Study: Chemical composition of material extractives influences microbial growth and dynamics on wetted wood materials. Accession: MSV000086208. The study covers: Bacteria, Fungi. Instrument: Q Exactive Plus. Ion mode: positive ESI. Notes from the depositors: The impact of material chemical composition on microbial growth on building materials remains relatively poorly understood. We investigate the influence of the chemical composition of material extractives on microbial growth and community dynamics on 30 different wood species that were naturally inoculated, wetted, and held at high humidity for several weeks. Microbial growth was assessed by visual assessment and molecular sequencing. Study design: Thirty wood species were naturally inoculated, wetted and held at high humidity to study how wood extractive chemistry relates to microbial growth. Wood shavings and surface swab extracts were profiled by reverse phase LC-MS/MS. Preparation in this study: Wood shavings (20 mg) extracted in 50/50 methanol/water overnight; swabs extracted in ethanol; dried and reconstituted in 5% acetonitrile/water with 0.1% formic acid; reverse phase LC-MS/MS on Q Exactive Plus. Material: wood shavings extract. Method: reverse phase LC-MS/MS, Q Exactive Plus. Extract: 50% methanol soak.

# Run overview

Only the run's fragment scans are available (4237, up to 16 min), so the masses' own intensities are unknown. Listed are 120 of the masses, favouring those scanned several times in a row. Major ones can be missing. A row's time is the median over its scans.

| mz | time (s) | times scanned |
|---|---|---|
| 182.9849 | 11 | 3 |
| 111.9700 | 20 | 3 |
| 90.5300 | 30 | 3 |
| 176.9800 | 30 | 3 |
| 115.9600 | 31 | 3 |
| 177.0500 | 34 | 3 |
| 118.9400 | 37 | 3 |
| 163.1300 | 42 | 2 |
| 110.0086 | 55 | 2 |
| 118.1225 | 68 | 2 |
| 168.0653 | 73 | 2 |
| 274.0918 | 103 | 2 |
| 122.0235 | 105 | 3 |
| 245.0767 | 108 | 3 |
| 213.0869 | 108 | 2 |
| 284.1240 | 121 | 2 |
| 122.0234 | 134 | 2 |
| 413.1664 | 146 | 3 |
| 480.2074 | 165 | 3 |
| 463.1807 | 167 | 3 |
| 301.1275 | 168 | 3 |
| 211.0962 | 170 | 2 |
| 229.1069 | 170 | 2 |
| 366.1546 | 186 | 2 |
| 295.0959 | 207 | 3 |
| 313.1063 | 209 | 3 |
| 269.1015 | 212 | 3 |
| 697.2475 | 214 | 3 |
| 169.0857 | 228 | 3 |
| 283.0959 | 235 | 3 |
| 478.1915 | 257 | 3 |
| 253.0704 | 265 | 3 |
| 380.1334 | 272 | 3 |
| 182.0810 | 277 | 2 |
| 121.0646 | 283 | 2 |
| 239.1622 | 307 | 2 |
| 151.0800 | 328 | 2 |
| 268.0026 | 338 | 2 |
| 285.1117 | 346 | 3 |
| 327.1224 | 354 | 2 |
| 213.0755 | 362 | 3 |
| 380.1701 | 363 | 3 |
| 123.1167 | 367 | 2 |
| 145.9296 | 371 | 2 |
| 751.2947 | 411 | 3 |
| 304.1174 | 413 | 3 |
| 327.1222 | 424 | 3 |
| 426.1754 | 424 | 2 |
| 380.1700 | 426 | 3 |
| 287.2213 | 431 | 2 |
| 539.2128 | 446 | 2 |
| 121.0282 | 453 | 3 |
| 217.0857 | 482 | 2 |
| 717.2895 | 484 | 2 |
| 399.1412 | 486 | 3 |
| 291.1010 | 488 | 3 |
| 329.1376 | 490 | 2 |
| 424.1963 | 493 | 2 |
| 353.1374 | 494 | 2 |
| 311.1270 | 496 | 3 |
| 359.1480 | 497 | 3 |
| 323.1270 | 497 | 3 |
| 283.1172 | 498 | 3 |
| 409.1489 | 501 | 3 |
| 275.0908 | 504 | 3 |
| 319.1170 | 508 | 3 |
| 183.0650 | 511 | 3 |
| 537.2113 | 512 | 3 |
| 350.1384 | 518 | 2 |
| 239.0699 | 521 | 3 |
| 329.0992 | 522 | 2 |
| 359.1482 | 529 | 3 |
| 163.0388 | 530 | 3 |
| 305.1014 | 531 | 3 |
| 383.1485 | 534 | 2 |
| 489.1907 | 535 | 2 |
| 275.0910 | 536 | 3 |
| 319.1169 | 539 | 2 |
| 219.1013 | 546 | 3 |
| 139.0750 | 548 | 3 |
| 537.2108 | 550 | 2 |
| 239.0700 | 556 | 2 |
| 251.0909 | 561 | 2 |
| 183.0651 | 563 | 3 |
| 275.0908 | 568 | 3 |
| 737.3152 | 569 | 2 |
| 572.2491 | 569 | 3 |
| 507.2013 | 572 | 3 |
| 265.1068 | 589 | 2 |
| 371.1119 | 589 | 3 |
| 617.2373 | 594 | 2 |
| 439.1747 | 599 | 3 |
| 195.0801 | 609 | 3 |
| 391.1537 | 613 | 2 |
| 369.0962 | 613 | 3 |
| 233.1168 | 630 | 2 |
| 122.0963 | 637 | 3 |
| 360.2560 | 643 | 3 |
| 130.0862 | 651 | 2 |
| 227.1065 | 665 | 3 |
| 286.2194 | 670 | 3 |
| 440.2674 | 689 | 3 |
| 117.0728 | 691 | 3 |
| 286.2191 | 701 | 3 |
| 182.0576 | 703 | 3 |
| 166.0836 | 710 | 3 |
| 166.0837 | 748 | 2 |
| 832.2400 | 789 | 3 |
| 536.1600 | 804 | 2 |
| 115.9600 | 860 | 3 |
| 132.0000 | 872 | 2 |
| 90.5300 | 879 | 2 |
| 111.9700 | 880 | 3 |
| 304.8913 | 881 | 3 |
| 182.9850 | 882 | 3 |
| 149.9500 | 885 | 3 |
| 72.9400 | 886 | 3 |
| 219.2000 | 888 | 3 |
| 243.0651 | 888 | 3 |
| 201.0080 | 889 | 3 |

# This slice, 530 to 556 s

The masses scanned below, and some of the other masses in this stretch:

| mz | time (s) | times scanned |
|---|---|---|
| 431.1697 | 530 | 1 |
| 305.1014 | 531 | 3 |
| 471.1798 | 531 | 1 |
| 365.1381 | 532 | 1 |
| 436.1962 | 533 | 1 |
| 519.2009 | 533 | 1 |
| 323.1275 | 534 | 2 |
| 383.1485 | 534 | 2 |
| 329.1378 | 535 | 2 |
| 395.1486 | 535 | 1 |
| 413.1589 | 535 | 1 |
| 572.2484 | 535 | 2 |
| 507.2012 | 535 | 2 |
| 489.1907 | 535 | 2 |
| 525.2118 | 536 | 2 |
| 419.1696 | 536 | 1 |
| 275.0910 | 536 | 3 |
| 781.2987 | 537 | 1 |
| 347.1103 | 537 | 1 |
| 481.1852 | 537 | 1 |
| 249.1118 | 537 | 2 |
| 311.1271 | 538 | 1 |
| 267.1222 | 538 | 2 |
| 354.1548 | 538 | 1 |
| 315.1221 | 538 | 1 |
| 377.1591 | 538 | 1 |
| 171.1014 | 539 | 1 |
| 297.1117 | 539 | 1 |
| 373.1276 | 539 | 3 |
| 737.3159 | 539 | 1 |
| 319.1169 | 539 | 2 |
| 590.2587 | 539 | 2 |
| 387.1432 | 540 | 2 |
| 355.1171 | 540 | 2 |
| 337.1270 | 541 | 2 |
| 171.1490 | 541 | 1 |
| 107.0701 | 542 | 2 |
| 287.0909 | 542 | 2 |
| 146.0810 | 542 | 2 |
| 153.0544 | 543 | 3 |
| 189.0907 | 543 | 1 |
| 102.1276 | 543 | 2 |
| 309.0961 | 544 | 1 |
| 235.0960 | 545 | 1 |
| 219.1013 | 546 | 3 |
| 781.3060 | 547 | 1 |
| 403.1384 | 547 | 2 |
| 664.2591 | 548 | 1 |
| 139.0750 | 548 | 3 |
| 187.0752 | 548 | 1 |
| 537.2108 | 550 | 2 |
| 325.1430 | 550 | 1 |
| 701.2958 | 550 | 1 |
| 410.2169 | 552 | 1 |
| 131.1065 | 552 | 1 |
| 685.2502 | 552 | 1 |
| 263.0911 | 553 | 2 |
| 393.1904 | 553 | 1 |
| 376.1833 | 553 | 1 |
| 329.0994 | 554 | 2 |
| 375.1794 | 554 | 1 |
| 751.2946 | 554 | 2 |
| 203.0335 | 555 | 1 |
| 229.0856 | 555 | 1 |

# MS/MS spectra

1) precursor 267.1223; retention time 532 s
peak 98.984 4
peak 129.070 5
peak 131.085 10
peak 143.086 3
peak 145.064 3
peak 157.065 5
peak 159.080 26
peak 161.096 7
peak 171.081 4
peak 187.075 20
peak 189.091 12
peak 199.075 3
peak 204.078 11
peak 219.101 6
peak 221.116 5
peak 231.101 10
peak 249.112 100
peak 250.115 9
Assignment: C14H19O5+; most likely C14H18O5 as [M+H]+. No structure assigned.
Assigned peaks:
- m/z 129.070 C10H9+
- m/z 131.085 C10H11+
- m/z 157.065 C11H9O+
- m/z 159.080 C11H11O+
- m/z 161.096 C11H13O+
- m/z 171.081 C12H11O+
- m/z 187.075 C12H11O2+
- m/z 189.091 C12H13O2+ (loss of C2H6O3)
- m/z 219.101 C13H15O3+ (loss of CH4O2)
- m/z 221.116 C13H17O3+ (loss of CH2O2)
- m/z 231.101 C14H15O3+ (loss of 2 H2O)
- m/z 249.112 C14H17O4+ (loss of H2O)

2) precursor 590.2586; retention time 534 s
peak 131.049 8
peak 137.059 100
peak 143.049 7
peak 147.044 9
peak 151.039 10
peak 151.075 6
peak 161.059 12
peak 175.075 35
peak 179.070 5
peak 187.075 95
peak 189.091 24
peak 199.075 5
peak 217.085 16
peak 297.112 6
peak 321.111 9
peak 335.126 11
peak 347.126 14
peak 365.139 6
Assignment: C30H40NO11+; most likely C30H36O11 as [M+NH4]+. No structure assigned.
Assigned peaks:
- m/z 131.049 C9H7O+
- m/z 137.059 C8H9O2+
- m/z 143.049 C10H7O+
- m/z 147.044 C9H7O2+
- m/z 151.039 C8H7O3+
- m/z 151.075 C9H11O2+
- m/z 161.059 C10H9O2+
- m/z 175.075 C11H11O2+
- m/z 179.070 C10H11O3+
- m/z 187.075 C12H11O2+
- m/z 189.091 C12H13O2+
- m/z 199.075 C13H11O2+
- m/z 217.085 C13H13O3+
- m/z 297.112 C18H17O4+
- m/z 321.111 C20H17O4+
- m/z 335.126 C21H19O4+
- m/z 365.139 C22H21O5+

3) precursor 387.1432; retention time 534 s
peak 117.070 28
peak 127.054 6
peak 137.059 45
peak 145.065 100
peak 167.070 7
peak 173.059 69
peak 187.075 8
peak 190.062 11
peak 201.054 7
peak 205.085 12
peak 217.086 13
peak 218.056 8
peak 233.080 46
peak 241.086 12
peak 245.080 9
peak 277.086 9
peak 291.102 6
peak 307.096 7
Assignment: Ion formula C21H23O7+; adduct and structure open.
Assigned peaks:
- m/z 117.070 C9H9+
- m/z 127.054 C10H7+
- m/z 137.059 C8H9O2+
- m/z 145.065 C10H9O+
- m/z 167.070 C9H11O3+
- m/z 173.059 C11H9O2+
- m/z 187.075 C12H11O2+
- m/z 201.054 C12H9O3+
- m/z 205.085 C12H13O3+
- m/z 217.086 C13H13O3+
- m/z 233.080 C13H13O4+
- m/z 241.086 C15H13O3+
- m/z 245.080 C14H13O4+
- m/z 277.086 C18H13O3+
- m/z 291.102 C19H15O3+
- m/z 307.096 C19H15O4+

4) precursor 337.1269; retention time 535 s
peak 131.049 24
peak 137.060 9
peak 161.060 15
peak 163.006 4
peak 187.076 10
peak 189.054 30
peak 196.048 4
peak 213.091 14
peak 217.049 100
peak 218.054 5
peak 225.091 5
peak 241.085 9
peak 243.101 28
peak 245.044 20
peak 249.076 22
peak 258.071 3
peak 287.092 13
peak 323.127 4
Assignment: Reads as metal adduct ion.

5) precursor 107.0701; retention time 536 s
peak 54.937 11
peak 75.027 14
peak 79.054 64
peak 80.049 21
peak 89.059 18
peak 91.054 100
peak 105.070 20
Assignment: Ion formula C4H11O3+; adduct and structure open. Much of the strong signal is not assigned to this ion.

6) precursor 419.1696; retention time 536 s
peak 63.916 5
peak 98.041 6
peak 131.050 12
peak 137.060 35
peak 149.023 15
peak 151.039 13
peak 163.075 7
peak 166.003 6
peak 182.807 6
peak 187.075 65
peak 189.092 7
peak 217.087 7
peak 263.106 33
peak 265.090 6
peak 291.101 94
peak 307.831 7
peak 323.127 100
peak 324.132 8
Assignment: Tentative composition C22H27O8+.
Assigned peaks:
- m/z 131.050 C9H7O+
- m/z 137.060 C8H9O2+
- m/z 149.023 C8H5O3+
- m/z 151.039 C8H7O3+
- m/z 163.075 C10H11O2+
- m/z 187.075 C12H11O2+
- m/z 189.092 C12H13O2+
- m/z 217.087 C13H13O3+
- m/z 265.090 C10H17O8+
- m/z 291.101 C19H15O3+
- m/z 323.127 C20H19O4+
Candidates for C22H26O8 [M+H]+, with the chance of each:
- Olivil monoacetate, COc1cc(CC2(O)COC(c3ccc(O)c(OC)c3)C2COC(C)=O)ccc1O (0.17)
- none of these (0.83)

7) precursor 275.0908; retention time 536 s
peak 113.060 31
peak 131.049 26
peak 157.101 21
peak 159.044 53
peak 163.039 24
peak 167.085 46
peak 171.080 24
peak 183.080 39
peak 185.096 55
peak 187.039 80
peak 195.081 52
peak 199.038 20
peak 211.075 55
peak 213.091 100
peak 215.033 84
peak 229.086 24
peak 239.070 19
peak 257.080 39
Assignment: C15H15O5+; most likely C15H14O5 as [M+H]+. No structure assigned.
Assigned peaks:
- m/z 113.060 C6H9O2+
- m/z 131.049 C9H7O+
- m/z 157.101 C12H13+
- m/z 159.044 C10H7O2+
- m/z 163.039 C9H7O3+
- m/z 167.085 C13H11+
- m/z 171.080 C12H11O+
- m/z 183.080 C13H11O+ (loss of C2H4O4)
- m/z 185.096 C13H13O+ (loss of C2H2O4)
- m/z 187.039 C11H7O3+ (loss of C4H8O2)
- m/z 195.081 C14H11O+ (loss of CH4O4)
- m/z 199.038 C12H7O3+ (loss of C3H8O2)
- m/z 211.075 C14H11O2+ (loss of CH2O2 + H2O)
- m/z 213.091 C14H13O2+ (loss of CH2O3)
- m/z 215.033 C12H7O4+ (loss of C3H8O)
- m/z 229.086 C14H13O3+ (loss of CH2O2)
- m/z 239.070 C15H11O3+ (loss of 2 H2O)
- m/z 257.080 C15H13O4+ (loss of H2O)

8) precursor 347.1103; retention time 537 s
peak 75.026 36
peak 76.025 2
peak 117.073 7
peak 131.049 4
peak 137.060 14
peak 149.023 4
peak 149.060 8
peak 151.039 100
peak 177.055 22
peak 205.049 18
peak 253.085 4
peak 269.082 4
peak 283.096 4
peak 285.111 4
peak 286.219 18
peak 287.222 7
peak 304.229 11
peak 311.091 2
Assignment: Tentative composition C18H19O7+.
Assigned peaks:
- m/z 137.060 C8H9O2+
- m/z 149.023 C8H5O3+
- m/z 149.060 C9H9O2+
- m/z 151.039 C8H7O3+
- m/z 177.055 C10H9O3+
- m/z 205.049 C11H9O4+
- m/z 253.085 C16H13O3+ (loss of C2H6O4)
- m/z 269.082 C16H13O4+ (loss of C2H6O3)
- m/z 283.096 C17H15O4+ (loss of CH2O2 + H2O)

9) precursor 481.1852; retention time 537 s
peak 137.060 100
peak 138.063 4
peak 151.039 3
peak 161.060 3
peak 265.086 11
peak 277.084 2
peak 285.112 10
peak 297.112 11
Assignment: Tentative composition C27H29O8+.
Assigned peaks:
- m/z 137.060 C8H9O2+
- m/z 265.086 C17H13O3+
- m/z 285.112 C17H17O4+
- m/z 297.112 C18H17O4+

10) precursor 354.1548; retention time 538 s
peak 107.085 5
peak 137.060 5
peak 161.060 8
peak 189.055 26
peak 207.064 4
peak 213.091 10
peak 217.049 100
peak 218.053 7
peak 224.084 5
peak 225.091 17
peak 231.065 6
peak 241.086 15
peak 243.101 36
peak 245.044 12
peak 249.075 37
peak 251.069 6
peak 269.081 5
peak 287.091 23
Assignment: Tentative composition C17H24NO7+.
Assigned peaks:
- m/z 107.085 C8H11+
- m/z 137.060 C8H9O2+
- m/z 161.060 C10H9O2+
- m/z 189.055 C11H9O3+
- m/z 207.064 C11H11O4+
- m/z 213.091 C14H13O2+
- m/z 225.091 C15H13O2+
- m/z 241.086 C15H13O3+
- m/z 243.101 C15H15O3+
- m/z 249.075 C13H13O5+
- m/z 251.069 C16H11O3+
- m/z 269.081 C16H13O4+
- m/z 287.091 C16H15O5+

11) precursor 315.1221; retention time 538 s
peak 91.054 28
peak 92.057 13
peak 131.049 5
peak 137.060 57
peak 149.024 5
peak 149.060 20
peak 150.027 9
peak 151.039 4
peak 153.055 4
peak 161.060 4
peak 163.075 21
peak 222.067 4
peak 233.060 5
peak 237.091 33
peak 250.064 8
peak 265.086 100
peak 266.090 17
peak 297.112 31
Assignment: C18H19O5+; most likely C18H18O5 as [M+H]+. No structure assigned.
Assigned peaks:
- m/z 91.054 C7H7+
- m/z 131.049 C9H7O+
- m/z 137.060 C8H9O2+
- m/z 149.024 C8H5O3+
- m/z 149.060 C9H9O2+
- m/z 151.039 C8H7O3+
- m/z 153.055 C8H9O3+
- m/z 163.075 C10H11O2+
- m/z 233.060 C16H9O2+
- m/z 237.091 C16H13O2+ (loss of C2H6O3)
- m/z 265.086 C17H13O3+
- m/z 297.112 C18H17O4+ (loss of H2O)

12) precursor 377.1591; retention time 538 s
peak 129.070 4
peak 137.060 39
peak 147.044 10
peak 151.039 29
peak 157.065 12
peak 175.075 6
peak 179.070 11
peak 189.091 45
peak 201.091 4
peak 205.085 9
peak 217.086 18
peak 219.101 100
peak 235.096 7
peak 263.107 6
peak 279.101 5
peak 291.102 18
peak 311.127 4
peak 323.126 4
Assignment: C20H25O7+; most likely C20H24O7 as [M+H]+. No structure assigned.
Assigned peaks:
- m/z 129.070 C10H9+
- m/z 137.060 C8H9O2+
- m/z 147.044 C9H7O2+
- m/z 151.039 C8H7O3+
- m/z 157.065 C11H9O+
- m/z 175.075 C11H11O2+
- m/z 179.070 C10H11O3+
- m/z 189.091 C12H13O2+
- m/z 201.091 C13H13O2+
- m/z 205.085 C12H13O3+
- m/z 217.086 C13H13O3+
- m/z 219.101 C13H15O3+
- m/z 235.096 C13H15O4+
- m/z 263.107 C18H15O2+
- m/z 279.101 C18H15O3+
- m/z 291.102 C19H15O3+
- m/z 311.127 C19H19O4+
- m/z 323.126 C20H19O4+ (loss of 3 H2O)

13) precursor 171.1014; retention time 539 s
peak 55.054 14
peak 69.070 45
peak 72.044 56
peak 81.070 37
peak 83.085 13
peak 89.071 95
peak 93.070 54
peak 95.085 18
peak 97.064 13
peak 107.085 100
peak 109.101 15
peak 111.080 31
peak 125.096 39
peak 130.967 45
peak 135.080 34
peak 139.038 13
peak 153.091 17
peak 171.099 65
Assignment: C9H15O3+; most likely C9H14O3 as [M+H]+. No structure assigned.
Assigned peaks:
- m/z 55.054 C4H7+
- m/z 69.070 C5H9+
- m/z 81.070 C6H9+ (loss of C3H6O3)
- m/z 83.085 C6H11+ (loss of C3H4O3)
- m/z 93.070 C7H9+ (loss of C2H6O3)
- m/z 95.085 C7H11+ (loss of C2H4O3)
- m/z 97.064 C6H9O+ (loss of C3H6O2)
- m/z 107.085 C8H11+ (loss of CH2O2 + H2O)
- m/z 109.101 C8H13+ (loss of CH2O3)
- m/z 111.080 C7H11O+ (loss of C2H4O2)
- m/z 125.096 C8H13O+ (loss of CH2O2)
- m/z 135.080 C9H11O+ (loss of 2 H2O)
- m/z 153.091 C9H13O2+ (loss of H2O)
- m/z 171.099 C9H15O3+ precursor

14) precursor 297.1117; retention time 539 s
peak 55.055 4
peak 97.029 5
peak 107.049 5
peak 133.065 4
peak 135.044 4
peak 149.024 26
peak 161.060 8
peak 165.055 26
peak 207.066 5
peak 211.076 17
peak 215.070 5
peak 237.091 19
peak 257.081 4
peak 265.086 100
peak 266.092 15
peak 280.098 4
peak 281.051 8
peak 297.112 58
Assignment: Comes out with scan 11, and together they fit one molecule, C18H18O5, as [M+H]+ there and [M+H-H2O]+ here. The ion is then C18H17O4+.
Assigned peaks:
- m/z 97.029 C5H5O2+
- m/z 107.049 C7H7O+
- m/z 135.044 C8H7O2+
- m/z 149.024 C8H5O3+
- m/z 161.060 C10H9O2+
- m/z 165.055 C9H9O3+
- m/z 207.066 C11H11O4+ (loss of C7H6)
- m/z 211.076 C14H11O2+ (loss of C4H6O2)
- m/z 215.070 C13H11O3+ (loss of C5H6O)
- m/z 237.091 C16H13O2+ (loss of C2H4O2)
- m/z 265.086 C17H13O3+ (loss of CH4O)
- m/z 297.112 C18H17O4+ precursor
Candidates for C18H16O4 [M+H]+, with the chance of each:
- Dehydroxymethylailanthoidol, C=Cc1cc(OC)c2oc(-c3ccc(O)c(OC)c3)cc2c1 (0.11)
- none of these (0.89)

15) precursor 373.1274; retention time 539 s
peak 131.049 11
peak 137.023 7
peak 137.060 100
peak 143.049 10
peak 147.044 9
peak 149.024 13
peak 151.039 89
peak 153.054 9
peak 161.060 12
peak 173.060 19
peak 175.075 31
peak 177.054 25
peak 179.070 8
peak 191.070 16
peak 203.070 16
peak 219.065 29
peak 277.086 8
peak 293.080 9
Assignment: C20H21O7+; most likely C20H20O7 as [M+H]+. No structure assigned.
Assigned peaks:
- m/z 131.049 C9H7O+
- m/z 137.023 C7H5O3+
- m/z 137.060 C8H9O2+
- m/z 143.049 C10H7O+
- m/z 147.044 C9H7O2+
- m/z 149.024 C8H5O3+
- m/z 151.039 C8H7O3+
- m/z 153.054 C8H9O3+
- m/z 161.060 C10H9O2+
- m/z 173.060 C11H9O2+
- m/z 175.075 C11H11O2+
- m/z 177.054 C10H9O3+
- m/z 179.070 C10H11O3+
- m/z 191.070 C11H11O3+
- m/z 203.070 C12H11O3+
- m/z 219.065 C12H11O4+
- m/z 277.086 C18H13O3+
- m/z 293.080 C18H13O4+

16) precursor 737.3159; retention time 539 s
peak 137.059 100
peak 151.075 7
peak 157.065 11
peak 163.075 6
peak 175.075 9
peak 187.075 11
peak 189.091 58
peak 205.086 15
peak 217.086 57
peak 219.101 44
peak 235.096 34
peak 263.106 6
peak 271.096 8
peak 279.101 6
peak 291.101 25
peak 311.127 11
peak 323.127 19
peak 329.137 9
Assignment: Tentative formulas, best first: C40H49O13+, score 0.12.

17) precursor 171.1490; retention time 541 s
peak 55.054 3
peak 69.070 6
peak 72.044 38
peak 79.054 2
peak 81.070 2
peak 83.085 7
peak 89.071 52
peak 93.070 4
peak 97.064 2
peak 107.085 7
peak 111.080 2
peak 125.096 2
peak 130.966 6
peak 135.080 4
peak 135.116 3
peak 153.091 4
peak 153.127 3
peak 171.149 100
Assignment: [M+H]+ of C9H18N2O; a weak lead is 3-Cyclohexyl-1,1-dimethylurea, CN(C)C(=O)NC1CCCCC1 or something close to it.
Assigned peaks:
- m/z 55.054 C4H7+
- m/z 69.070 C5H9+
- m/z 72.044 C3H6NO+ (loss of C6H13N)
- m/z 83.085 C6H11+ (loss of C3H8N2O)
- m/z 89.071 C3H9N2O+ (loss of C6H10)
- m/z 93.070 C7H9+
- m/z 107.085 C8H11+
- m/z 171.149 C9H19N2O+ precursor
Candidates for C9H18N2O [M+H]+, with the chance of each:
- 3-Cyclohexyl-1,1-dimethylurea, CN(C)C(=O)NC1CCCCC1 (0.32)
- none of these (0.68)

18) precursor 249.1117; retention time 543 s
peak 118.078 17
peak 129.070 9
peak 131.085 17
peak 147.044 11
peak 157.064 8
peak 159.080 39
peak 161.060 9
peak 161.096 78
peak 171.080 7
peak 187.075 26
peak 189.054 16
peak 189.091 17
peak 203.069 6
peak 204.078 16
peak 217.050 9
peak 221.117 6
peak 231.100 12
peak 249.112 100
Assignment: Comes out with scan 1, and together they fit one molecule, C14H18O5, as [M+H]+ there and [M+H-H2O]+ here. So this ion is probably C14H17O4+.
Assigned peaks:
- m/z 129.070 C10H9+
- m/z 131.085 C10H11+
- m/z 147.044 C9H7O2+
- m/z 157.064 C11H9O+ (loss of C3H8O3)
- m/z 159.080 C11H11O+ (loss of C3H6O3)
- m/z 161.060 C10H9O2+ (loss of C4H8O2)
- m/z 161.096 C11H13O+ (loss of C3H4O3)
- m/z 171.080 C12H11O+ (loss of C2H6O3)
- m/z 187.075 C12H11O2+ (loss of C2H6O2)
- m/z 189.054 C11H9O3+ (loss of C3H8O)
- m/z 189.091 C12H13O2+ (loss of C2H4O2)
- m/z 203.069 C12H11O3+ (loss of C2H6O)
- m/z 221.117 C13H17O3+ (loss of CO)
- m/z 231.100 C14H15O3+ (loss of H2O)
- m/z 249.112 C14H17O4+ precursor

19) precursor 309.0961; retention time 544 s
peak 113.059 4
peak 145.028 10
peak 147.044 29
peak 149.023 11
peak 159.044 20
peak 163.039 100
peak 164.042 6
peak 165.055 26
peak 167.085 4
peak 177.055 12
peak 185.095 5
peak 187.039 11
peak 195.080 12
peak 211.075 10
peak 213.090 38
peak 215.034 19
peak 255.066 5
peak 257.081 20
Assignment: Tentative formulas, best first: C15H17O7+, score 0.68. Under C15H17O7+: assigned ions: 255.066 C15H11O4+, 215.034 C12H7O4+, 213.090 C14H13O2+, 211.075 C14H11O2+, 195.080 C14H11O+, 187.039 C11H7O3+, 185.095 C13H13O+, 177.055 C10H9O3+, 167.085 C13H11+, 165.055 C9H9O3+, 163.039 C9H7O3+, 159.044 C10H7O2+, 149.023 C8H5O3+, 147.044 C9H7O2+, 145.028 C9H5O2+, 113.059 C6H9O2+. Precursor loses C5H8O4 to 177.055, C6H10O4 to 163.039, C6H10O5 to 147.044.

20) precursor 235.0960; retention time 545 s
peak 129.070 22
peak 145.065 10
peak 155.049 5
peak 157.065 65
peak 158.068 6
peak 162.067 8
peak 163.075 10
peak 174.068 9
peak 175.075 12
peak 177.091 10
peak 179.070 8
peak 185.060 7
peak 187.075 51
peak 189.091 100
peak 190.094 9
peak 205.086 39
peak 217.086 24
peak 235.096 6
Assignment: C13H15O4+; most likely C13H14O4 as [M+H]+. No structure assigned. This scan alone may not settle the call.
Assigned peaks:
- m/z 129.070 C10H9+
- m/z 145.065 C10H9O+ (loss of C3H6O3)
- m/z 155.049 C11H7O+
- m/z 157.065 C11H9O+ (loss of C2H6O3)
- m/z 163.075 C10H11O2+ (loss of C3H4O2)
- m/z 175.075 C11H11O2+ (loss of C2H4O2)
- m/z 177.091 C11H13O2+ (loss of C2H2O2)
- m/z 179.070 C10H11O3+ (loss of C3H4O)
- m/z 185.060 C12H9O2+
- m/z 187.075 C12H11O2+ (loss of CH4O2)
- m/z 189.091 C12H13O2+ (loss of CH2O2)
- m/z 205.086 C12H13O3+ (loss of CH2O)
- m/z 217.086 C13H13O3+ (loss of H2O)
- m/z 235.096 C13H15O4+ precursor

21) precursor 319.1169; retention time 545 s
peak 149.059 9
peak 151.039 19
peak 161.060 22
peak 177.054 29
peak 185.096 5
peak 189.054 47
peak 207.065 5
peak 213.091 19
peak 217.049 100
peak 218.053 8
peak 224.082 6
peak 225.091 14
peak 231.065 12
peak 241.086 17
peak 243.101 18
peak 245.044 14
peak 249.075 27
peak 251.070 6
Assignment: C17H19O6+; most likely C17H18O6 as [M+H]+. No structure assigned.
Assigned peaks:
- m/z 149.059 C9H9O2+
- m/z 151.039 C8H7O3+
- m/z 161.060 C10H9O2+
- m/z 177.054 C10H9O3+
- m/z 185.096 C13H13O+
- m/z 189.054 C11H9O3+
- m/z 207.065 C11H11O4+
- m/z 213.091 C14H13O2+
- m/z 217.049 C12H9O4+
- m/z 225.091 C15H13O2+ (loss of C2H6O4)
- m/z 231.065 C13H11O4+ (loss of C4H8O2)
- m/z 241.086 C15H13O3+ (loss of C2H6O3)
- m/z 243.101 C15H15O3+ (loss of C2H4O3)
- m/z 245.044 C13H9O5+ (loss of C4H10O)
- m/z 249.075 C13H13O5+ (loss of C4H6O)
- m/z 251.070 C16H11O3+

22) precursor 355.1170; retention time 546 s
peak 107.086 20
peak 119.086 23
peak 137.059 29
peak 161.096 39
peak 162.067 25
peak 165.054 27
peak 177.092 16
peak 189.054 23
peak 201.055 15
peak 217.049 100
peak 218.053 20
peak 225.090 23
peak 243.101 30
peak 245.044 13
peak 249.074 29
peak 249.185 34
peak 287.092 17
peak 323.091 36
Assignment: C20H19O6+; most likely C20H18O6 as [M+H]+. No structure assigned.
Assigned peaks:
- m/z 107.086 C8H11+
- m/z 119.086 C9H11+
- m/z 137.059 C8H9O2+
- m/z 161.096 C11H13O+
- m/z 165.054 C9H9O3+
- m/z 177.092 C11H13O2+
- m/z 189.054 C11H9O3+
- m/z 201.055 C12H9O3+
- m/z 217.049 C12H9O4+
- m/z 225.090 C15H13O2+
- m/z 243.101 C15H15O3+
- m/z 245.044 C13H9O5+
- m/z 249.074 C13H13O5+
- m/z 287.092 C16H15O5+ (loss of C4H4O)
- m/z 323.091 C19H15O5+ (loss of CH4O)

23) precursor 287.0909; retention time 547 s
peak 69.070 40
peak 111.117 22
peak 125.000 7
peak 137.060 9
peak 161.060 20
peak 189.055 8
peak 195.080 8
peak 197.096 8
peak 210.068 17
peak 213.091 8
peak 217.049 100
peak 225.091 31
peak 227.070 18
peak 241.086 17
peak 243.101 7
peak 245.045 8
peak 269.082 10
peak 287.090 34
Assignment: Ion formula C16H15O5+; adduct and structure open.
Assigned peaks:
- m/z 69.070 C5H9+
- m/z 137.060 C8H9O2+
- m/z 161.060 C10H9O2+
- m/z 189.055 C11H9O3+ (loss of C5H6O2)
- m/z 195.080 C14H11O+ (loss of C2H4O4)
- m/z 197.096 C14H13O+ (loss of C2H2O4)
- m/z 213.091 C14H13O2+ (loss of C2H2O3)
- m/z 217.049 C12H9O4+ (loss of C4H6O)
- m/z 225.091 C15H13O2+ (loss of CH2O3)
- m/z 227.070 C14H11O3+ (loss of C2H4O2)
- m/z 241.086 C15H13O3+ (loss of CH2O2)
- m/z 243.101 C15H15O3+ (loss of CO2)
- m/z 245.045 C13H9O5+ (loss of C3H6)
- m/z 269.082 C16H13O4+ (loss of H2O)
- m/z 287.090 C16H15O5+ precursor

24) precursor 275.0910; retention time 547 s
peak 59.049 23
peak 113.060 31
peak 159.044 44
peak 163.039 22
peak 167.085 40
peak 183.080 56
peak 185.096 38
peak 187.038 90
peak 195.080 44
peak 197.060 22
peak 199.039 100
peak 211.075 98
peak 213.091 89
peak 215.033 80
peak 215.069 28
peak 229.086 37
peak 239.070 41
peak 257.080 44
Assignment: C15H15O5+; most likely C15H14O5 as [M+H]+. No structure assigned.
Assigned peaks:
- m/z 59.049 C3H7O+
- m/z 113.060 C6H9O2+
- m/z 159.044 C10H7O2+
- m/z 163.039 C9H7O3+
- m/z 167.085 C13H11+
- m/z 183.080 C13H11O+ (loss of C2H4O4)
- m/z 185.096 C13H13O+ (loss of C2H2O4)
- m/z 187.038 C11H7O3+ (loss of C4H8O2)
- m/z 195.080 C14H11O+ (loss of CH4O4)
- m/z 197.060 C13H9O2+ (loss of C2H6O3)
- m/z 199.039 C12H7O3+ (loss of C3H8O2)
- m/z 211.075 C14H11O2+ (loss of CH2O2 + H2O)
- m/z 213.091 C14H13O2+ (loss of CH2O3)
- m/z 215.033 C12H7O4+ (loss of C3H8O)
- m/z 215.069 C13H11O3+ (loss of C2H4O2)
- m/z 229.086 C14H13O3+ (loss of CH2O2)
- m/z 239.070 C15H11O3+ (loss of 2 H2O)
- m/z 257.080 C15H13O4+ (loss of H2O)

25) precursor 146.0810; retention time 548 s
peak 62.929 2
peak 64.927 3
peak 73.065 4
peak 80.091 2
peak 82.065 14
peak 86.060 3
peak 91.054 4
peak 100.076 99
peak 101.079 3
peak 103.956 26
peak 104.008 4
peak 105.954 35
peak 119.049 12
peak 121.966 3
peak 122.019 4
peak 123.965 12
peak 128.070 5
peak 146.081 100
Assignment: C6H12NO3+; most likely C6H11NO3 as [M+H]+. No structure assigned. Likely class: Carboxylic acids and derivatives.
Assigned peaks:
- m/z 73.065 C4H9O+ (loss of C2H3NO2)
- m/z 82.065 C5H8N+ (loss of CH2O2 + H2O)
- m/z 100.076 C5H10NO+ (loss of CH2O2)
- m/z 128.070 C6H10NO2+ (loss of H2O)
- m/z 146.081 C6H12NO3+ precursor
Candidates for C6H11NO3 [M+H]+, with the chance of each:
- CN1CC(O)CC1C(=O)O (0.05)
- O=C(O)C1CCC(O)CN1 (0.05)
- O=C(O)C1CC(O)CCN1 (0.03)
- none of these (0.87)

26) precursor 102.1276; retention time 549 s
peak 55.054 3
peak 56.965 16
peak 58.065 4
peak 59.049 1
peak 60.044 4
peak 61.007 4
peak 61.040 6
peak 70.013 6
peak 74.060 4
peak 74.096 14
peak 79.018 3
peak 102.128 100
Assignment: Ion formula C6H16N+; adduct and structure open.

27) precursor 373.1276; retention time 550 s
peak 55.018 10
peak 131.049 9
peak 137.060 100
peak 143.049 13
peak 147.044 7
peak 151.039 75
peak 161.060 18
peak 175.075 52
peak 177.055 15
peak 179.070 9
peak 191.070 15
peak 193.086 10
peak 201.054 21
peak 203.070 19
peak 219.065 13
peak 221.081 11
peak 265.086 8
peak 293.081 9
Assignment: C20H21O7+; most likely C20H20O7 as [M+H]+. No structure assigned.
Assigned peaks:
- m/z 55.018 C3H3O+
- m/z 131.049 C9H7O+
- m/z 137.060 C8H9O2+
- m/z 143.049 C10H7O+
- m/z 147.044 C9H7O2+
- m/z 151.039 C8H7O3+
- m/z 161.060 C10H9O2+
- m/z 175.075 C11H11O2+
- m/z 177.055 C10H9O3+
- m/z 179.070 C10H11O3+
- m/z 191.070 C11H11O3+
- m/z 193.086 C11H13O3+
- m/z 201.054 C12H9O3+
- m/z 203.070 C12H11O3+
- m/z 219.065 C12H11O4+
- m/z 221.081 C12H13O4+
- m/z 265.086 C17H13O3+
- m/z 293.081 C18H13O4+
Candidates for C20H20O7 [M+H]+, with the chance of each:
- COc1cc(C2OC(=O)C3C(c4ccc(O)c(OC)c4)OCC23)ccc1O (0.08)
- COc1cc(CC2C(=O)OCC2C(=O)c2ccc(O)c(OC)c2)ccc1O (0.05)
- COc1cc(C2OCC3(O)C(c4ccc5c(c4)OCO5)OCC23)ccc1O (0.05)
- none of these (0.82)

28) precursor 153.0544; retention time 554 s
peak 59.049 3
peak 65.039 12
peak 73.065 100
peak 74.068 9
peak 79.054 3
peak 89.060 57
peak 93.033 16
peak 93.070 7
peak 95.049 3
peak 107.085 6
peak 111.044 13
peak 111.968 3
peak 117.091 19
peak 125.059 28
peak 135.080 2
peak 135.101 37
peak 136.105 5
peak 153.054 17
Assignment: Ion formula C8H9O3+; adduct and structure open.

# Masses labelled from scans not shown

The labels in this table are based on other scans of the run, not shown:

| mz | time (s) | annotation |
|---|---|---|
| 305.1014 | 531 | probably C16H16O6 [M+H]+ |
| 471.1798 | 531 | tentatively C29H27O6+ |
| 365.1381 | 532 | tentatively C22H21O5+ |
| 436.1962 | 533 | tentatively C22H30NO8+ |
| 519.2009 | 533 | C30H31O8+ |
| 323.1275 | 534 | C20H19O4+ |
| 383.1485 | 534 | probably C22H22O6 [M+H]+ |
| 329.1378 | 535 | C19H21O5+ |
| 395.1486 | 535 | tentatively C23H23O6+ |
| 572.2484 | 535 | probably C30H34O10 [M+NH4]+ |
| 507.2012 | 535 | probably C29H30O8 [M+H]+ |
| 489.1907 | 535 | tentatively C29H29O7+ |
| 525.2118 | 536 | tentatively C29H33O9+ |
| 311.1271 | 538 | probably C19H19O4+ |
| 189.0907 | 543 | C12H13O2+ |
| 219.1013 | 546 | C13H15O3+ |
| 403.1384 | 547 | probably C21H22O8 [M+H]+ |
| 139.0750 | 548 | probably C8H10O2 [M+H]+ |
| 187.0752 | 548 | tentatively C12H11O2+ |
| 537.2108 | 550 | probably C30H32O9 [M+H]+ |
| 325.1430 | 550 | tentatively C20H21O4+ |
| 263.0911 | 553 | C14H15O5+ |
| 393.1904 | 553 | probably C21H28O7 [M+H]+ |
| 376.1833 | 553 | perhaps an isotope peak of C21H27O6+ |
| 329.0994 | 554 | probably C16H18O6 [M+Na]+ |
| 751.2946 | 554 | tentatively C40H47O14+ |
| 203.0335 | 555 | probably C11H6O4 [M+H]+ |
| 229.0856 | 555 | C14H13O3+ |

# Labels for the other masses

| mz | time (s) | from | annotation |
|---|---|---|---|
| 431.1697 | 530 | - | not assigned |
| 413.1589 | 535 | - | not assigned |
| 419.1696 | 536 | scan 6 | tentatively C22H27O8+ |
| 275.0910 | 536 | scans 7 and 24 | probably C15H14O5 [M+H]+ |
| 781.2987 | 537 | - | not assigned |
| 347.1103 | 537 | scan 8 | tentatively C18H19O7+ |
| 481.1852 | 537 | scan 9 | tentatively C27H29O8+ |
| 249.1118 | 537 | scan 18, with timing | probably [M+H-H2O]+ of the molecule that gives 267.1222 (C14H18O5) |
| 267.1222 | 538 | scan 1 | probably C14H18O5 [M+H]+ |
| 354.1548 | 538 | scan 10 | tentatively C17H24NO7+ |
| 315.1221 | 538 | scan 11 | probably C18H18O5 [M+H]+ |
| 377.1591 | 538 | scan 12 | probably C20H24O7 [M+H]+ |
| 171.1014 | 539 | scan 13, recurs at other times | probably C9H14O3 [M+H]+ (perhaps background, or a peak's tail) |
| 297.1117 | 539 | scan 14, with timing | probably [M+H-H2O]+ of the molecule that gives 315.1221 (C18H18O5) |
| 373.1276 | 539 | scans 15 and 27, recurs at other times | probably C20H20O7 [M+H]+ (perhaps background, or a peak's tail) |
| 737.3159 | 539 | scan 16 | not assigned |
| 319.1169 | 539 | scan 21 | probably C17H18O6 [M+H]+ |
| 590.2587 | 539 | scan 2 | probably C30H36O11 [M+NH4]+ |
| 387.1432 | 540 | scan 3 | C21H23O7+ |
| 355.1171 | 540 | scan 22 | probably C20H18O6 [M+H]+ |
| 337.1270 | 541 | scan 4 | probably a metal adduct ion |
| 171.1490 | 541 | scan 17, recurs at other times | tentatively 3-Cyclohexyl-1,1-dimethylurea or an isomer, C9H18N2O [M+H]+ (perhaps background, or a peak's tail) |
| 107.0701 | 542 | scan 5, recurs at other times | probably C4H11O3+ (the spectrum may be mixed) (perhaps background, or a peak's tail) |
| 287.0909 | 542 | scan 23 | C16H15O5+ |
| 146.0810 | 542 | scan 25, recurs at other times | probably C6H11NO3 [M+H]+ (perhaps background, or a peak's tail) |
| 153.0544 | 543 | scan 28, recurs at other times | probably C8H9O3+ (perhaps background, or a peak's tail) |
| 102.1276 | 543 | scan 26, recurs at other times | probably C6H16N+ (perhaps background, or a peak's tail) |
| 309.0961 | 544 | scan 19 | not assigned |
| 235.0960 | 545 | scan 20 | probably C13H14O4 [M+H]+ |
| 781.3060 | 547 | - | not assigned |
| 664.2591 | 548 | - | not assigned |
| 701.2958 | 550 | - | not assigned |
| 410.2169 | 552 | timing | probably [M+NH4]+ of the molecule that gives 393.1904 (C21H28O7) |
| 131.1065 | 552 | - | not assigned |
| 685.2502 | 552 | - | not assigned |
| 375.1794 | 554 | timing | probably [M+H-H2O]+ of the molecule that gives 393.1904 (C21H28O7) |

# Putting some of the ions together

- At 538 s, 2 masses probably come from one molecule, C14H18O5: 267.1222 [M+H]+ and 249.1118 [M+H-H2O]+.
- At 538 s, 2 masses probably come from one molecule, C18H18O5: 315.1221 [M+H]+ and 297.1117 [M+H-H2O]+.
- At 553 s, 3 masses probably come from one molecule, C21H28O7: 393.1904 [M+H]+, 410.2169 [M+NH4]+ and 375.1794 [M+H-H2O]+.